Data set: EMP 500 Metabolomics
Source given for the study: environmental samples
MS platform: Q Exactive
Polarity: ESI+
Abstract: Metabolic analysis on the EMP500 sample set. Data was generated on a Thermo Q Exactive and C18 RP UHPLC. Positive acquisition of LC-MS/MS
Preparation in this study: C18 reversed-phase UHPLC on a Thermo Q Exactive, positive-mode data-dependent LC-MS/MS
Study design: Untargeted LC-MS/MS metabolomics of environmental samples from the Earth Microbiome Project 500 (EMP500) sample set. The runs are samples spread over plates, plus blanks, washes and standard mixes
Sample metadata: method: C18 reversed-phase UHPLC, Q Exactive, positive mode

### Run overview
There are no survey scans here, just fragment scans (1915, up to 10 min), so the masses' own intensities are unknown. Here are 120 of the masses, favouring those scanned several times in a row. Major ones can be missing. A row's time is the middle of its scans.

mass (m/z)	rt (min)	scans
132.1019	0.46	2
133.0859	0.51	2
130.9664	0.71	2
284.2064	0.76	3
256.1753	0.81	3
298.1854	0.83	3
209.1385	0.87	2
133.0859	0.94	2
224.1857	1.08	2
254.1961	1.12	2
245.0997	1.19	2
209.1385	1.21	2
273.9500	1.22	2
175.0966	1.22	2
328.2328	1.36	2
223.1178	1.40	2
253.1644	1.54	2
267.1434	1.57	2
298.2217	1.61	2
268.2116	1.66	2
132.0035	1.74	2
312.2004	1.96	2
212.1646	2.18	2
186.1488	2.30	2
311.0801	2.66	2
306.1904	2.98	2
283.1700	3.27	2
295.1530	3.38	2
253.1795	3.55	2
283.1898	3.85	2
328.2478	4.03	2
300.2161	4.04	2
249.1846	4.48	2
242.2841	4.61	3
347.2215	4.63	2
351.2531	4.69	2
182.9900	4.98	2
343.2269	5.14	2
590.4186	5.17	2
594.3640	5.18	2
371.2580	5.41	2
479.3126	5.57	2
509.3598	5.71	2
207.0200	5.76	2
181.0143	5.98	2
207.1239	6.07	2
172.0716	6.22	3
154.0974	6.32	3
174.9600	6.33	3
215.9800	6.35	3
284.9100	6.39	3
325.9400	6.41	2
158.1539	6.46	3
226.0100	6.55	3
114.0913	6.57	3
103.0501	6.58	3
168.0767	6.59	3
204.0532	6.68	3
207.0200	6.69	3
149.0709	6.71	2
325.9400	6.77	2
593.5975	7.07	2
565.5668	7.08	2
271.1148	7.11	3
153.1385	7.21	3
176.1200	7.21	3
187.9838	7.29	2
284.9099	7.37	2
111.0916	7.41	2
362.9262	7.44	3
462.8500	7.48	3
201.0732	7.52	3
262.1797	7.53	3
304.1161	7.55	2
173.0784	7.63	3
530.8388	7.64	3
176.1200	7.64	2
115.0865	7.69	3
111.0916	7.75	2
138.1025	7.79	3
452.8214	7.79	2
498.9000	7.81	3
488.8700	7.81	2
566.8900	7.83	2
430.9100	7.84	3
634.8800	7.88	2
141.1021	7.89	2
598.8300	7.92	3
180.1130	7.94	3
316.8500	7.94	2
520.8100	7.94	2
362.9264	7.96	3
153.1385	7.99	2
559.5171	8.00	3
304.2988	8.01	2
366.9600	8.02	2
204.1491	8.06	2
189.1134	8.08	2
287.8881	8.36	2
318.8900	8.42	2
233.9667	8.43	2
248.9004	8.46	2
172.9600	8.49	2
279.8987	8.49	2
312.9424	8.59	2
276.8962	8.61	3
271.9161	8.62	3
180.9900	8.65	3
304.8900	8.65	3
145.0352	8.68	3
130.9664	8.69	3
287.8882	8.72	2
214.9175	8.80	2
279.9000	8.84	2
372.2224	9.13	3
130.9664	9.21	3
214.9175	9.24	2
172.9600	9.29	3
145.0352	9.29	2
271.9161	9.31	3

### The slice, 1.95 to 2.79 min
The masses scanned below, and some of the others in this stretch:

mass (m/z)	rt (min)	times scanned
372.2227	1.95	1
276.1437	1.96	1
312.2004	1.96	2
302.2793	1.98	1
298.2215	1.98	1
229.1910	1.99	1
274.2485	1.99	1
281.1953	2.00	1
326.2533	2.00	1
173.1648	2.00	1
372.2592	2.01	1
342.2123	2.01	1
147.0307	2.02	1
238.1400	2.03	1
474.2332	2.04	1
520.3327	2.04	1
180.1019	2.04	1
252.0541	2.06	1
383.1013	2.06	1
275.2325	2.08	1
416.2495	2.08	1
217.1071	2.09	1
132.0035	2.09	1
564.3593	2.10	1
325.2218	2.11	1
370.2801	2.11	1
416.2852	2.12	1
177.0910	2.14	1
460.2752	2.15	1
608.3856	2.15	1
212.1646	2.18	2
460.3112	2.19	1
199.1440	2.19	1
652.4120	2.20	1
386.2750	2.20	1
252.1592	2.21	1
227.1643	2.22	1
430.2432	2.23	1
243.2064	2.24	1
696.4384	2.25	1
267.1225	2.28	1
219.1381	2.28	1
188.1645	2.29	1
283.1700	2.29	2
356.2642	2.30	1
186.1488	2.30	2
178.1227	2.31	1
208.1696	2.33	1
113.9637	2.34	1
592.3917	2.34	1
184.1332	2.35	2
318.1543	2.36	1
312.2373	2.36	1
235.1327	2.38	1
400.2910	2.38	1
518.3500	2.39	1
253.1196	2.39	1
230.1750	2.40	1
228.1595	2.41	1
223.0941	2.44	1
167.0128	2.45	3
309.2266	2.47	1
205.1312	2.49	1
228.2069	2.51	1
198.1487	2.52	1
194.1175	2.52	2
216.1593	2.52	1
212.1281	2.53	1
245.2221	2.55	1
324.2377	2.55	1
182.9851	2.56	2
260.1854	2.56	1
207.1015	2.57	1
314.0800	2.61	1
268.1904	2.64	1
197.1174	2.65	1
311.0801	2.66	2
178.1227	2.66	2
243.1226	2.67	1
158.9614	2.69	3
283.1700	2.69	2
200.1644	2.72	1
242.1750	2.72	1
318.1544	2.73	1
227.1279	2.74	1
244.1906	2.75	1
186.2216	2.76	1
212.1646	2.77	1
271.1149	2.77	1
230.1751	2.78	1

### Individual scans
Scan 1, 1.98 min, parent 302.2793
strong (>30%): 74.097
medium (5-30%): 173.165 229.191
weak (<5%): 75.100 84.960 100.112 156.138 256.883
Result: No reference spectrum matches. Ranked ion formulas (unconfirmed): C16H36N3O2+ 0.57. If right, neutral C16H35N3O2, [M+H]+. Assuming C16H36N3O2+: assigned product ions: 229.191 C12H25N2O2+, 173.165 C9H21N2O+, 74.097 C4H12N+.

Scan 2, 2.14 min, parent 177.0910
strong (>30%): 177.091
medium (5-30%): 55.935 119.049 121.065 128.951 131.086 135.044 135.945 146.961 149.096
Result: Ion formula C11H13O2+; adduct and structure open. This scan alone may not settle the call.

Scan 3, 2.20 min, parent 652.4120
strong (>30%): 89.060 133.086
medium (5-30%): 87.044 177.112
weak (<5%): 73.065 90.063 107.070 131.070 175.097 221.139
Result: [M+NH4]+ of C28H58O15. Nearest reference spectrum HO-PEG14-OH, OCCOCCOCCOCCOCCOCCOCCOCCOCCOCCOCCOCCOCCOCCO; the fit is partial, so an isomer is as likely.
Peak assignments:
- 73.065 = C4H9O+
- 87.044 = C4H7O2+
- 89.060 = C4H9O2+
- 131.070 = C6H11O3+
- 133.086 = C6H13O3+
- 175.097 = C8H15O4+
- 177.112 = C8H17O4+
- 221.139 = C10H21O5+

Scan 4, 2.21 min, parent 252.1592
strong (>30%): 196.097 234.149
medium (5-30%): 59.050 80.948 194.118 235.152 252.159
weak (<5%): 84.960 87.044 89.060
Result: Ion formula C14H22NO3+; adduct and structure open.
Peak assignments:
- 59.050 = C3H7O+
- 194.118 = C11H16NO2+ loss of C3H6O
- 196.097 = C10H14NO3+ loss of C4H8
- 234.149 = C14H20NO2+ loss of H2O
- 252.159 = precursor

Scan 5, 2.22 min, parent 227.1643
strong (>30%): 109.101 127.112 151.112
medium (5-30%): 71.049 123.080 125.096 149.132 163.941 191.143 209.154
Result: Ion formula C13H23O3+; adduct and structure open.
Peak assignments:
- 71.049 = C4H7O+
- 109.101 = C8H13+
- 123.080 = C8H11O+
- 125.096 = C8H13O+
- 127.112 = C8H15O+
- 149.132 = C11H17+ loss of C2H6O3
- 151.112 = C10H15O+ loss of C3H8O2
- 191.143 = C13H19O+ loss of 2 H2O
- 209.154 = C13H21O2+ loss of H2O

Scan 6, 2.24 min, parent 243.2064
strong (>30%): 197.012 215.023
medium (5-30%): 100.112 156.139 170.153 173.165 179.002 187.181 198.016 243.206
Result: Ion formula probably C13H27N2O2+. This ion alone may not settle the call. Much of the strong signal is not assigned to this ion.

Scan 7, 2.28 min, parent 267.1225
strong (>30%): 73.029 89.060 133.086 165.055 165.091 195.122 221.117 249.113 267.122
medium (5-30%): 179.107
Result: Ion formula C14H19O5+; adduct and structure open.
Peak assignments:
- 73.029 = C3H5O2+
- 89.060 = C4H9O2+
- 133.086 = C6H13O3+
- 165.055 = C9H9O3+
- 165.091 = C10H13O2+
- 179.107 = C11H15O2+ loss of C3H4O3
- 221.117 = C13H17O3+ loss of CH2O2
- 249.113 = C14H17O4+ loss of H2O
- 267.122 = precursor

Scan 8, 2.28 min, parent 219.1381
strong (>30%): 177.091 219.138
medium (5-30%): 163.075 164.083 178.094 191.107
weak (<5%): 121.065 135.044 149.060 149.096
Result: Ion formula C14H19O2+; adduct and structure open.
Peak assignments:
- 121.065 = C8H9O+ loss of C6H10O
- 149.096 = C10H13O+ loss of C4H6O
- 163.075 = C10H11O2+ loss of C4H8
- 164.083 = C10H12O2+•
- 177.091 = C11H13O2+ loss of C3H6
- 191.107 = C12H15O2+ loss of C2H4
- 219.138 = precursor

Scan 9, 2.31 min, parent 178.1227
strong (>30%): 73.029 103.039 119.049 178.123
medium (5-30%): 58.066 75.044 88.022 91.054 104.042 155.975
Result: Likely formula C11H16NO ([M]+, ion C11H16NO+). Much of the strong signal is not assigned to this ion.

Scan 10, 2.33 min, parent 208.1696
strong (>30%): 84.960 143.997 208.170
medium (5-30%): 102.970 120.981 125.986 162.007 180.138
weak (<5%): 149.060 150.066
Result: Ion formula probably C13H22NO+. This ion alone may not settle the call. Much of the strong signal is not assigned to this ion.

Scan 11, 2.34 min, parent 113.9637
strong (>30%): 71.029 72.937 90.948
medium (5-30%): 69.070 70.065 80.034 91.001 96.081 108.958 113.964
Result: Reads as iron adduct ion (FeC2H4NO+).

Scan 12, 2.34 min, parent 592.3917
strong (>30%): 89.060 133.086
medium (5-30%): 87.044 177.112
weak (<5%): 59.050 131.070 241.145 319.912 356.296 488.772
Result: Likely formula C26H54O13 ([M+NH4]+, ion C26H58NO13+).
Possible structures for C26H54O13 [M+NH4]+ (probability):
- CCOCCOCCOCCOCCOCCOCCOCCOCCOCCOCCOCCOCCO, p=43%
- OCCOCCOCCOCCOCCOCCCCOCCOCCOCCOCCOCCOCCO, p=5%
- something else, p=52%
Peak assignments:
- 87.044 = C4H7O2+
- 89.060 = C4H9O2+
- 131.070 = C6H11O3+
- 133.086 = C6H13O3+
- 177.112 = C8H17O4+

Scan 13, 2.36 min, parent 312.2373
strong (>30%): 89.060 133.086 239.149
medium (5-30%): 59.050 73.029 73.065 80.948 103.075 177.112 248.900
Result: Ion formula probably C14H34NO6+.
Peak assignments:
- 59.050 = C3H7O+
- 73.029 = C3H5O2+
- 73.065 = C4H9O+
- 89.060 = C4H9O2+
- 103.075 = C5H11O2+
- 133.086 = C6H13O3+
- 239.149 = C10H23O6+ loss of C4H11N

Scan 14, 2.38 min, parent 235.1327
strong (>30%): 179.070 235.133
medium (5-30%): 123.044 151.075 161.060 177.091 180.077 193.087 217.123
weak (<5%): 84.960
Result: Ion formula C14H19O3+; adduct and structure open.
Peak assignments:
- 123.044 = C7H7O2+
- 151.075 = C9H11O2+ loss of C5H8O
- 161.060 = C10H9O2+ loss of C4H10O
- 177.091 = C11H13O2+ loss of C3H6O
- 179.070 = C10H11O3+ loss of C4H8
- 193.087 = C11H13O3+ loss of C3H6
- 217.123 = C14H17O2+ loss of H2O
- 235.133 = precursor

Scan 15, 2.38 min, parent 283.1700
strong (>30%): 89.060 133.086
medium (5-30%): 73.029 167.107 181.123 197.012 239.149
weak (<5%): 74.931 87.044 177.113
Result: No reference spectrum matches. No formula scored well. By mass alone: 133.086 C6H13O3+, 89.060 C4H9O2+, 73.029 C3H5O2+. Possible markers: 133.086 (polyethylene glycol unit), 89.060 (polyethylene glycol unit).

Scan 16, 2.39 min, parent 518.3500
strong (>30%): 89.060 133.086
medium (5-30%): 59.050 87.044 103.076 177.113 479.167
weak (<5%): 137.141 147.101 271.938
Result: Likely formula C23H48O11 ([M+NH4]+, ion C23H52NO11+). Class: Organooxygen compounds.
Peak assignments:
- 59.050 = C3H7O+
- 87.044 = C4H7O2+
- 89.060 = C4H9O2+
- 103.076 = C5H11O2+
- 133.086 = C6H13O3+
- 147.101 = C7H15O3+
- 177.113 = C8H17O4+

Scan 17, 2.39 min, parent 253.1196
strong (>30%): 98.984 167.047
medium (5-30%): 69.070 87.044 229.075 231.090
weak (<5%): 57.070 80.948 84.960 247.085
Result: Ion formula probably C10H22O5P+.
Possible structures for C10H21O5P [M+H]+ (probability):
- CC(C)(CO)COP1(=O)OCC(C)(C)CO1 (in silico), p=14%
- CCC(OP1(=O)OCC(C)(C)CO1)C(C)O, p=7%
- something else, p=79%
Peak assignments:
- 57.070 = C4H9+
- 69.070 = C5H9+
- 87.044 = C4H7O2+
- 98.984 = H4O4P+
- 167.047 = C5H12O4P+ loss of C5H10O

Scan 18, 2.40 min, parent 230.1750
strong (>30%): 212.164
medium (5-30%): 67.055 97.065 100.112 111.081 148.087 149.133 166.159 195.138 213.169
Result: Ion formula C12H24NO3+; adduct and structure open.
Peak assignments:
- 67.055 = C5H7+
- 97.065 = C6H9O+
- 100.112 = C6H14N+
- 111.081 = C7H11O+
- 149.133 = C11H17+
- 166.159 = C11H20N+ loss of CH2O2 + H2O
- 195.138 = C12H19O2+ loss of H2O + NH3
- 212.164 = C12H22NO2+ loss of H2O

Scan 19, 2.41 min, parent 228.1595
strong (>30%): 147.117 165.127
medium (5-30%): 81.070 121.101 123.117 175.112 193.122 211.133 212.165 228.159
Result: Ion formula C12H22NO3+; adduct and structure open.
Peak assignments:
- 81.070 = C6H9+
- 121.101 = C9H13+
- 123.117 = C9H15+
- 147.117 = C11H15+
- 165.127 = C11H17O+ loss of CH5NO2
- 175.112 = C12H15O+ loss of 2 H2O + NH3
- 193.122 = C12H17O2+ loss of H2O + NH3
- 211.133 = C12H19O3+ loss of NH3
- 228.159 = precursor

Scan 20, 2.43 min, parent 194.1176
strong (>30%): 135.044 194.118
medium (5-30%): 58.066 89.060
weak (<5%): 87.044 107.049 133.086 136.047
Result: Likely formula C11H16NO2 ([M]+, ion C11H16NO2+).
Possible structures for C11H16NO2 [M]+ (probability):
- (4-carboxyphenyl)methyl-trimethylazanium, C[N+](C)(C)Cc1ccc(C(=O)O)cc1, p=57%
- (3-carboxyphenyl)methyl-trimethylazanium, C[N+](C)(C)Cc1cccc(C(=O)O)c1, p=6%
- something else, p=37%
Peak assignments:
- 58.066 = C3H8N+
- 135.044 = C8H7O2+ loss of C3H9N
- 194.118 = precursor

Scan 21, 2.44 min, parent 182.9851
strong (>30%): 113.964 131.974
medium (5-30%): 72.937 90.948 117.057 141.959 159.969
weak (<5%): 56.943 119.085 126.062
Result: Likely inorganic or metal-containing ion.

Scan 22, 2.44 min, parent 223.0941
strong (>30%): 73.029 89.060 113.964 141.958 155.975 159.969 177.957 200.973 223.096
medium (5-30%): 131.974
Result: Ion formula probably C10H16NaO4+. This scan alone may not settle the call. Much of the strong signal is not assigned to this ion.

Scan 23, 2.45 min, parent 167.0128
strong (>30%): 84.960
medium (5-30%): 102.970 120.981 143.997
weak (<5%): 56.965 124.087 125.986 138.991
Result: Likely inorganic or metal-containing ion.

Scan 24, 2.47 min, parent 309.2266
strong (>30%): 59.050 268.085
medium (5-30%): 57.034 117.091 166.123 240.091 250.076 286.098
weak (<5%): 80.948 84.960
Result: Tentatively PPG (5), CC(O)COC(C)COC(C)COC(C)COC(C)CO (C15H32O6, [M+H]+). Class: Organooxygen compounds.
Possible structures for C15H32O6 [M+H]+ (probability):
- PPG (5), CC(O)COC(C)COC(C)COC(C)COC(C)CO, p=57%
- CC(O)COC(C)COCC(C)OCC(C)OCC(C)O, p=20%
- CC(O)COCC(C)OC(C)COCC(C)OC(C)CO, p=4%
- something else, p=19%
Peak assignments:
- 57.034 = C3H5O+
- 59.050 = C3H7O+
- 117.091 = C6H13O2+

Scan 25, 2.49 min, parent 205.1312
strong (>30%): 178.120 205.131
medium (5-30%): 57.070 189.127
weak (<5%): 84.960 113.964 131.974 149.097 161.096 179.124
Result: Ion formula probably C10H18N2NaO+. This scan alone may not settle the call.
Peak assignments:
- 57.070 = C4H9+
- 149.097 = C10H13O+
- 178.120 = C9H17NNaO+ loss of HCN
- 205.131 = precursor

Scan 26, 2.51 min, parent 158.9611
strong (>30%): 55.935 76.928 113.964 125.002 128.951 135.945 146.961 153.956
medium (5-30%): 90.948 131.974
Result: Likely inorganic or metal-containing ion.

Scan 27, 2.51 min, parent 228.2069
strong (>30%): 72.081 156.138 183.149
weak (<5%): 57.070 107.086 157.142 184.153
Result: Ion formula C12H26N3O+; adduct and structure open.
Peak assignments:
- 57.070 = C4H9+
- 72.081 = C4H10N+
- 156.138 = C9H18NO+ loss of C3H8N2
- 183.149 = C10H19N2O+ loss of C2H7N

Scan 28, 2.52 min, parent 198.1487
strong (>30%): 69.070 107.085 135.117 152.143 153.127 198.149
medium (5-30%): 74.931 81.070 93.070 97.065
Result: Ion formula C11H20NO2+; adduct and structure open.
Peak assignments:
- 69.070 = C5H9+
- 81.070 = C6H9+
- 93.070 = C7H9+
- 97.065 = C6H9O+
- 107.085 = C8H11+ loss of C3H9NO2
- 135.117 = C10H15+ loss of CH5NO2
- 152.143 = C10H18N+ loss of CH2O2
- 153.127 = C10H17O+ loss of CH3NO
- 198.149 = precursor

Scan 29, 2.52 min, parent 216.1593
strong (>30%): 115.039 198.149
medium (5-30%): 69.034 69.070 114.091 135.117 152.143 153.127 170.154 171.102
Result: Likely formula C11H21NO3 ([M+H]+, ion C11H22NO3+).
Possible structures for C11H21NO3 [M+H]+ (probability):
- 11-amino-11-oxoundecanoic acid, NC(=O)CCCCCCCCCC(=O)O (in silico), p=19%
- 11-amino-2-oxoundecanoic acid, NCCCCCCCCCC(=O)C(=O)O, p=3%
- something else, p=78%
Peak assignments:
- 69.034 = C4H5O+
- 69.070 = C5H9+
- 114.091 = C6H12NO+
- 115.039 = C5H7O3+
- 135.117 = C10H15+
- 152.143 = C10H18N+ loss of CH2O2 + H2O
- 153.127 = C10H17O+ loss of CH5NO2
- 170.154 = C10H20NO+ loss of CH2O2
- 171.102 = C9H15O3+ loss of C2H7N
- 198.149 = C11H20NO2+ loss of H2O

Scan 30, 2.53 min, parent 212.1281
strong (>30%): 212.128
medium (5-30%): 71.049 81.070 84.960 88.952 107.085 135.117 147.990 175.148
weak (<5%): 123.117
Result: Ion formula probably C11H18NO3+.
Peak assignments:
- 71.049 = C4H7O+
- 81.070 = C6H9+
- 107.085 = C8H11+
- 123.117 = C9H15+ loss of C2H3NO3
- 135.117 = C10H15+ loss of CH3NO3
- 212.128 = precursor

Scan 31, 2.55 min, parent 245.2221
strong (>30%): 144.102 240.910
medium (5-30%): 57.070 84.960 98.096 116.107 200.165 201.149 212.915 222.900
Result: Ion formula probably C13H29N2O2+.
Peak assignments:
- 57.070 = C4H9+
- 98.096 = C6H12N+
- 116.107 = C6H14NO+
- 144.102 = C7H14NO2+
- 200.165 = C11H22NO2+ loss of C2H7N

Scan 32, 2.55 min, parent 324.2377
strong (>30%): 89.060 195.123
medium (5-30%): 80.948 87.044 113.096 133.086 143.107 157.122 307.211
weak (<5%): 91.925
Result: Likely formula C15H30O6 ([M+NH4]+, ion C15H34NO6+). Class: Organooxygen compounds.
Peak assignments:
- 87.044 = C4H7O2+
- 89.060 = C4H9O2+
- 113.096 = C7H13O+
- 133.086 = C6H13O3+
- 143.107 = C8H15O2+
- 157.122 = C9H17O2+
- 195.123 = C8H19O5+
- 307.211 = C15H31O6+ loss of NH3

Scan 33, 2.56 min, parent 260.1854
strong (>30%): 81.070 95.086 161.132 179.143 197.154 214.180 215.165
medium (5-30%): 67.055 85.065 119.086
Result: Ion formula C13H26NO4+; adduct and structure open.
Peak assignments:
- 67.055 = C5H7+
- 81.070 = C6H9+
- 85.065 = C5H9O+
- 95.086 = C7H11+
- 119.086 = C9H11+
- 161.132 = C12H17+
- 179.143 = C12H19O+
- 197.154 = C12H21O2+ loss of CH5NO2
- 214.180 = C12H24NO2+ loss of CH2O2
- 215.165 = C12H23O3+ loss of CH3NO

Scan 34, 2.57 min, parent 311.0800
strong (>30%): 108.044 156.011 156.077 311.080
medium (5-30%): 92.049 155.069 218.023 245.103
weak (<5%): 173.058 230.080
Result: Neutral formula C12H14N4O4S ([M+H]+); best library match Sulfadimethoxine, SMILES COc1cc(NS(=O)(=O)c2ccc(N)cc2)nc(OC)n1. The spectrum does not separate it from Sulfadoxine (COc1ncnc(NS(=O)(=O)c2ccc(N)cc2)c1OC).
Peak assignments:
- 92.049 = C6H6N+
- 108.044 = C6H6NO+
- 156.011 = C6H6NO2S+
- 156.077 = C6H10N3O2+
- 218.023 = C6H8N3O4S+ loss of C6H7N
- 245.103 = C12H13N4O2+ loss of H2O2S
- 311.080 = precursor

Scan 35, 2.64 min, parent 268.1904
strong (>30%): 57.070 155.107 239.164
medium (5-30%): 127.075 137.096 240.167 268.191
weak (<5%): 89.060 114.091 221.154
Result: Ion formula C15H26NO3+; adduct and structure open.
Peak assignments:
- 57.070 = C4H9+
- 114.091 = C6H12NO+
- 127.075 = C7H11O2+
- 137.096 = C9H13O+
- 155.107 = C9H15O2+
- 239.164 = C14H23O3+ loss of CH3N
- 268.191 = precursor

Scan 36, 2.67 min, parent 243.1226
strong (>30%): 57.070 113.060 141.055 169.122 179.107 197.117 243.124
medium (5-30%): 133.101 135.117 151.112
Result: Likely formula C12H18O5 ([M+H]+, ion C12H19O5+).
Peak assignments:
- 57.070 = C4H9+
- 113.060 = C6H9O2+
- 133.101 = C10H13+
- 135.117 = C10H15+
- 141.055 = C7H9O3+
- 151.112 = C10H15O+ loss of C2H4O4
- 169.122 = C10H17O2+ loss of C2H2O3
- 179.107 = C11H15O2+ loss of CH2O2 + H2O
- 197.117 = C11H17O3+ loss of CH2O2
- 243.124 = precursor

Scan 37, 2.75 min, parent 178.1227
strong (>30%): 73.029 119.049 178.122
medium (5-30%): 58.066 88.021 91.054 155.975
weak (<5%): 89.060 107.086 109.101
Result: Ion formula C11H16NO+; adduct and structure open.
Possible structures for C11H16NO [M]+ (probability):
- trimethyl(phenacyl)azanium, C[N+](C)(C)CC(=O)c1ccccc1, p=40%
- (2-formylphenyl)methyl-trimethylazanium, C[N+](C)(C)Cc1ccccc1C=O, p=14%
- (3-formylphenyl)methyl-trimethylazanium, C[N+](C)(C)Cc1cccc(C=O)c1, p=10%
- (4-formylphenyl)methyl-trimethylazanium, C[N+](C)(C)Cc1ccc(C=O)cc1, p=3%
- something else, p=33%
Peak assignments:
- 58.066 = C3H8N+
- 91.054 = C7H7+ loss of C4H9NO
- 107.086 = C8H11+ loss of C3H5NO
- 109.101 = C8H13+ loss of C3H3NO
- 119.049 = C8H7O+ loss of C3H9N
- 178.122 = precursor

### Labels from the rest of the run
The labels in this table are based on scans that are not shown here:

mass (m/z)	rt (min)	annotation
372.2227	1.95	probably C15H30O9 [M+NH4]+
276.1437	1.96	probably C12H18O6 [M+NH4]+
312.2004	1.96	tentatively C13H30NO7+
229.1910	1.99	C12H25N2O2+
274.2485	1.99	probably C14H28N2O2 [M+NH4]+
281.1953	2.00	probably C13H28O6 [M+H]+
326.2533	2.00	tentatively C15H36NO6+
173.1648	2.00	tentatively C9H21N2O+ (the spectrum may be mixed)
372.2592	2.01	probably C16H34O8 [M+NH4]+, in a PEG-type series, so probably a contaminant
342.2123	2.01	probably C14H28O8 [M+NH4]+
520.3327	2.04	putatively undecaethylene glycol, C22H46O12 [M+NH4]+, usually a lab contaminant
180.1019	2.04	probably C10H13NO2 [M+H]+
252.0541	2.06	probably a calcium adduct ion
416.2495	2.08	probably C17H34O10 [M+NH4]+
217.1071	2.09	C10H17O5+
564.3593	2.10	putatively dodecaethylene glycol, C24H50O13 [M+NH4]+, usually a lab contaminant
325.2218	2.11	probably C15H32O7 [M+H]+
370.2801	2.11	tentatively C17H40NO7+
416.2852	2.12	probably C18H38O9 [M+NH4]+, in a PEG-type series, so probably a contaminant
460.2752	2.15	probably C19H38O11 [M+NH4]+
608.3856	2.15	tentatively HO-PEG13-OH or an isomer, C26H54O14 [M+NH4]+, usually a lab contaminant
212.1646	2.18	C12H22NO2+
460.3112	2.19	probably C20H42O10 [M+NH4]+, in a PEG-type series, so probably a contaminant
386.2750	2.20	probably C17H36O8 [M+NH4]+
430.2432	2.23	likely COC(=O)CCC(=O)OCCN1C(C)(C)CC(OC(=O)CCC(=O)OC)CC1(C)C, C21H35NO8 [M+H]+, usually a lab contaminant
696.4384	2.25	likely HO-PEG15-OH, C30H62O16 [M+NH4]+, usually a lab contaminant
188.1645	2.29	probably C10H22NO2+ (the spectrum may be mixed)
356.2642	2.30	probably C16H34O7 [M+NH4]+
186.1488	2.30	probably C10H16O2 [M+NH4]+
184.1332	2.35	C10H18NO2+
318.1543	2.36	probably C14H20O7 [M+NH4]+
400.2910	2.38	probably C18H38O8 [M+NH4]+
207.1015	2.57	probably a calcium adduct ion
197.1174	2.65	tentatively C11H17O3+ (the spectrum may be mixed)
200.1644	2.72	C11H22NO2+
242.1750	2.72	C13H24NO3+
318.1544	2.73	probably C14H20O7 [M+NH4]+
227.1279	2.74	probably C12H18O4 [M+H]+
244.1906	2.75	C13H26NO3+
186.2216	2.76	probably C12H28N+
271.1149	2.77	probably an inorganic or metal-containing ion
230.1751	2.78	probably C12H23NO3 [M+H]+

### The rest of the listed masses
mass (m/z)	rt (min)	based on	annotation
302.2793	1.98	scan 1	no label
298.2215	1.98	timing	probably [M+NH4]+ of the molecule that gives 281.1953 (C13H28O6)
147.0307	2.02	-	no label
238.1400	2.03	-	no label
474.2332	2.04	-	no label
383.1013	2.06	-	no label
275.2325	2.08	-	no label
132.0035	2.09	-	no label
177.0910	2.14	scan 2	probably C11H13O2+
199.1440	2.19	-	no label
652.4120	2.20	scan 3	tentatively HO-PEG14-OH or an isomer, C28H58O15 [M+NH4]+, usually a lab contaminant
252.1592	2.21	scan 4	C14H22NO3+
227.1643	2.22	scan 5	C13H23O3+
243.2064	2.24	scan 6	tentatively C13H27N2O2+ (the spectrum may be mixed)
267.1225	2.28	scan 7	C14H19O5+
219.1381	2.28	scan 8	C14H19O2+
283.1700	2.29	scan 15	no label
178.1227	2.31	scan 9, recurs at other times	probably C11H16NO [M]+ (the spectrum may be mixed) (perhaps background, or a peak's tail)
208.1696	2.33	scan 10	tentatively C13H22NO+ (the spectrum may be mixed)
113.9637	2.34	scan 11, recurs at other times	probably an iron adduct ion (perhaps background, or a peak's tail)
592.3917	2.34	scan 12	probably C26H54O13 [M+NH4]+
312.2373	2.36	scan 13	tentatively C14H34NO6+
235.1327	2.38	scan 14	C14H19O3+
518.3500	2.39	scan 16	probably C23H48O11 [M+NH4]+
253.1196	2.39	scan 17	tentatively C10H22O5P+
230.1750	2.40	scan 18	C12H24NO3+
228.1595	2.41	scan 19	C12H22NO3+
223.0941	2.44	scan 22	tentatively C10H16NaO4+ (the spectrum may be mixed)
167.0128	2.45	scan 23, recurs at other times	probably an inorganic or metal-containing ion (perhaps background, or a peak's tail)
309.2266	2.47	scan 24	tentatively PPG (5), C15H32O6 [M+H]+, usually a lab contaminant
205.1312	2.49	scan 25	tentatively C10H18N2NaO+
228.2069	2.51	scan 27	C12H26N3O+
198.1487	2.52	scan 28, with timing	probably [M+H-H2O]+ of the molecule that gives 216.1593 (C11H21NO3)
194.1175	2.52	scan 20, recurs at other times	probably C11H16NO2 [M]+ (perhaps background, or a peak's tail)
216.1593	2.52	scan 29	probably C11H21NO3 [M+H]+
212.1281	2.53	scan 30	tentatively C11H18NO3+
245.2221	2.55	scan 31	tentatively C13H29N2O2+
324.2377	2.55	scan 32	probably C15H30O6 [M+NH4]+
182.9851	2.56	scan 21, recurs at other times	probably an inorganic or metal-containing ion (perhaps background, or a peak's tail)
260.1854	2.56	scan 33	C13H26NO4+
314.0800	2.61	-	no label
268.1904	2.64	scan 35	C15H26NO3+
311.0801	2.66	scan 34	putatively Sulfadimethoxine or an isomer, C12H14N4O4S [M+H]+, often an added standard
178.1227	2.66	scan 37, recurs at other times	C11H16NO+ (perhaps background, or a peak's tail)
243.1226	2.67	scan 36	probably C12H18O5 [M+H]+
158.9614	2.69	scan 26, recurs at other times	probably an inorganic or metal-containing ion (perhaps background, or a peak's tail)
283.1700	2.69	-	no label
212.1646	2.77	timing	probably [M+H-H2O]+ of the molecule that gives 230.1751 (C12H23NO3)

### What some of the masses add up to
- At 2.00 min, 2 masses probably come from one molecule, C13H28O6: 281.1953 [M+H]+ and 298.2215 [M+NH4]+.
- At 2.52 min, 2 masses probably come from one molecule, C11H21NO3: 216.1593 [M+H]+ and 198.1487 [M+H-H2O]+.
- At 2.78 min, 2 masses probably come from one molecule, C12H23NO3: 230.1751 [M+H]+ and 212.1646 [M+H-H2O]+.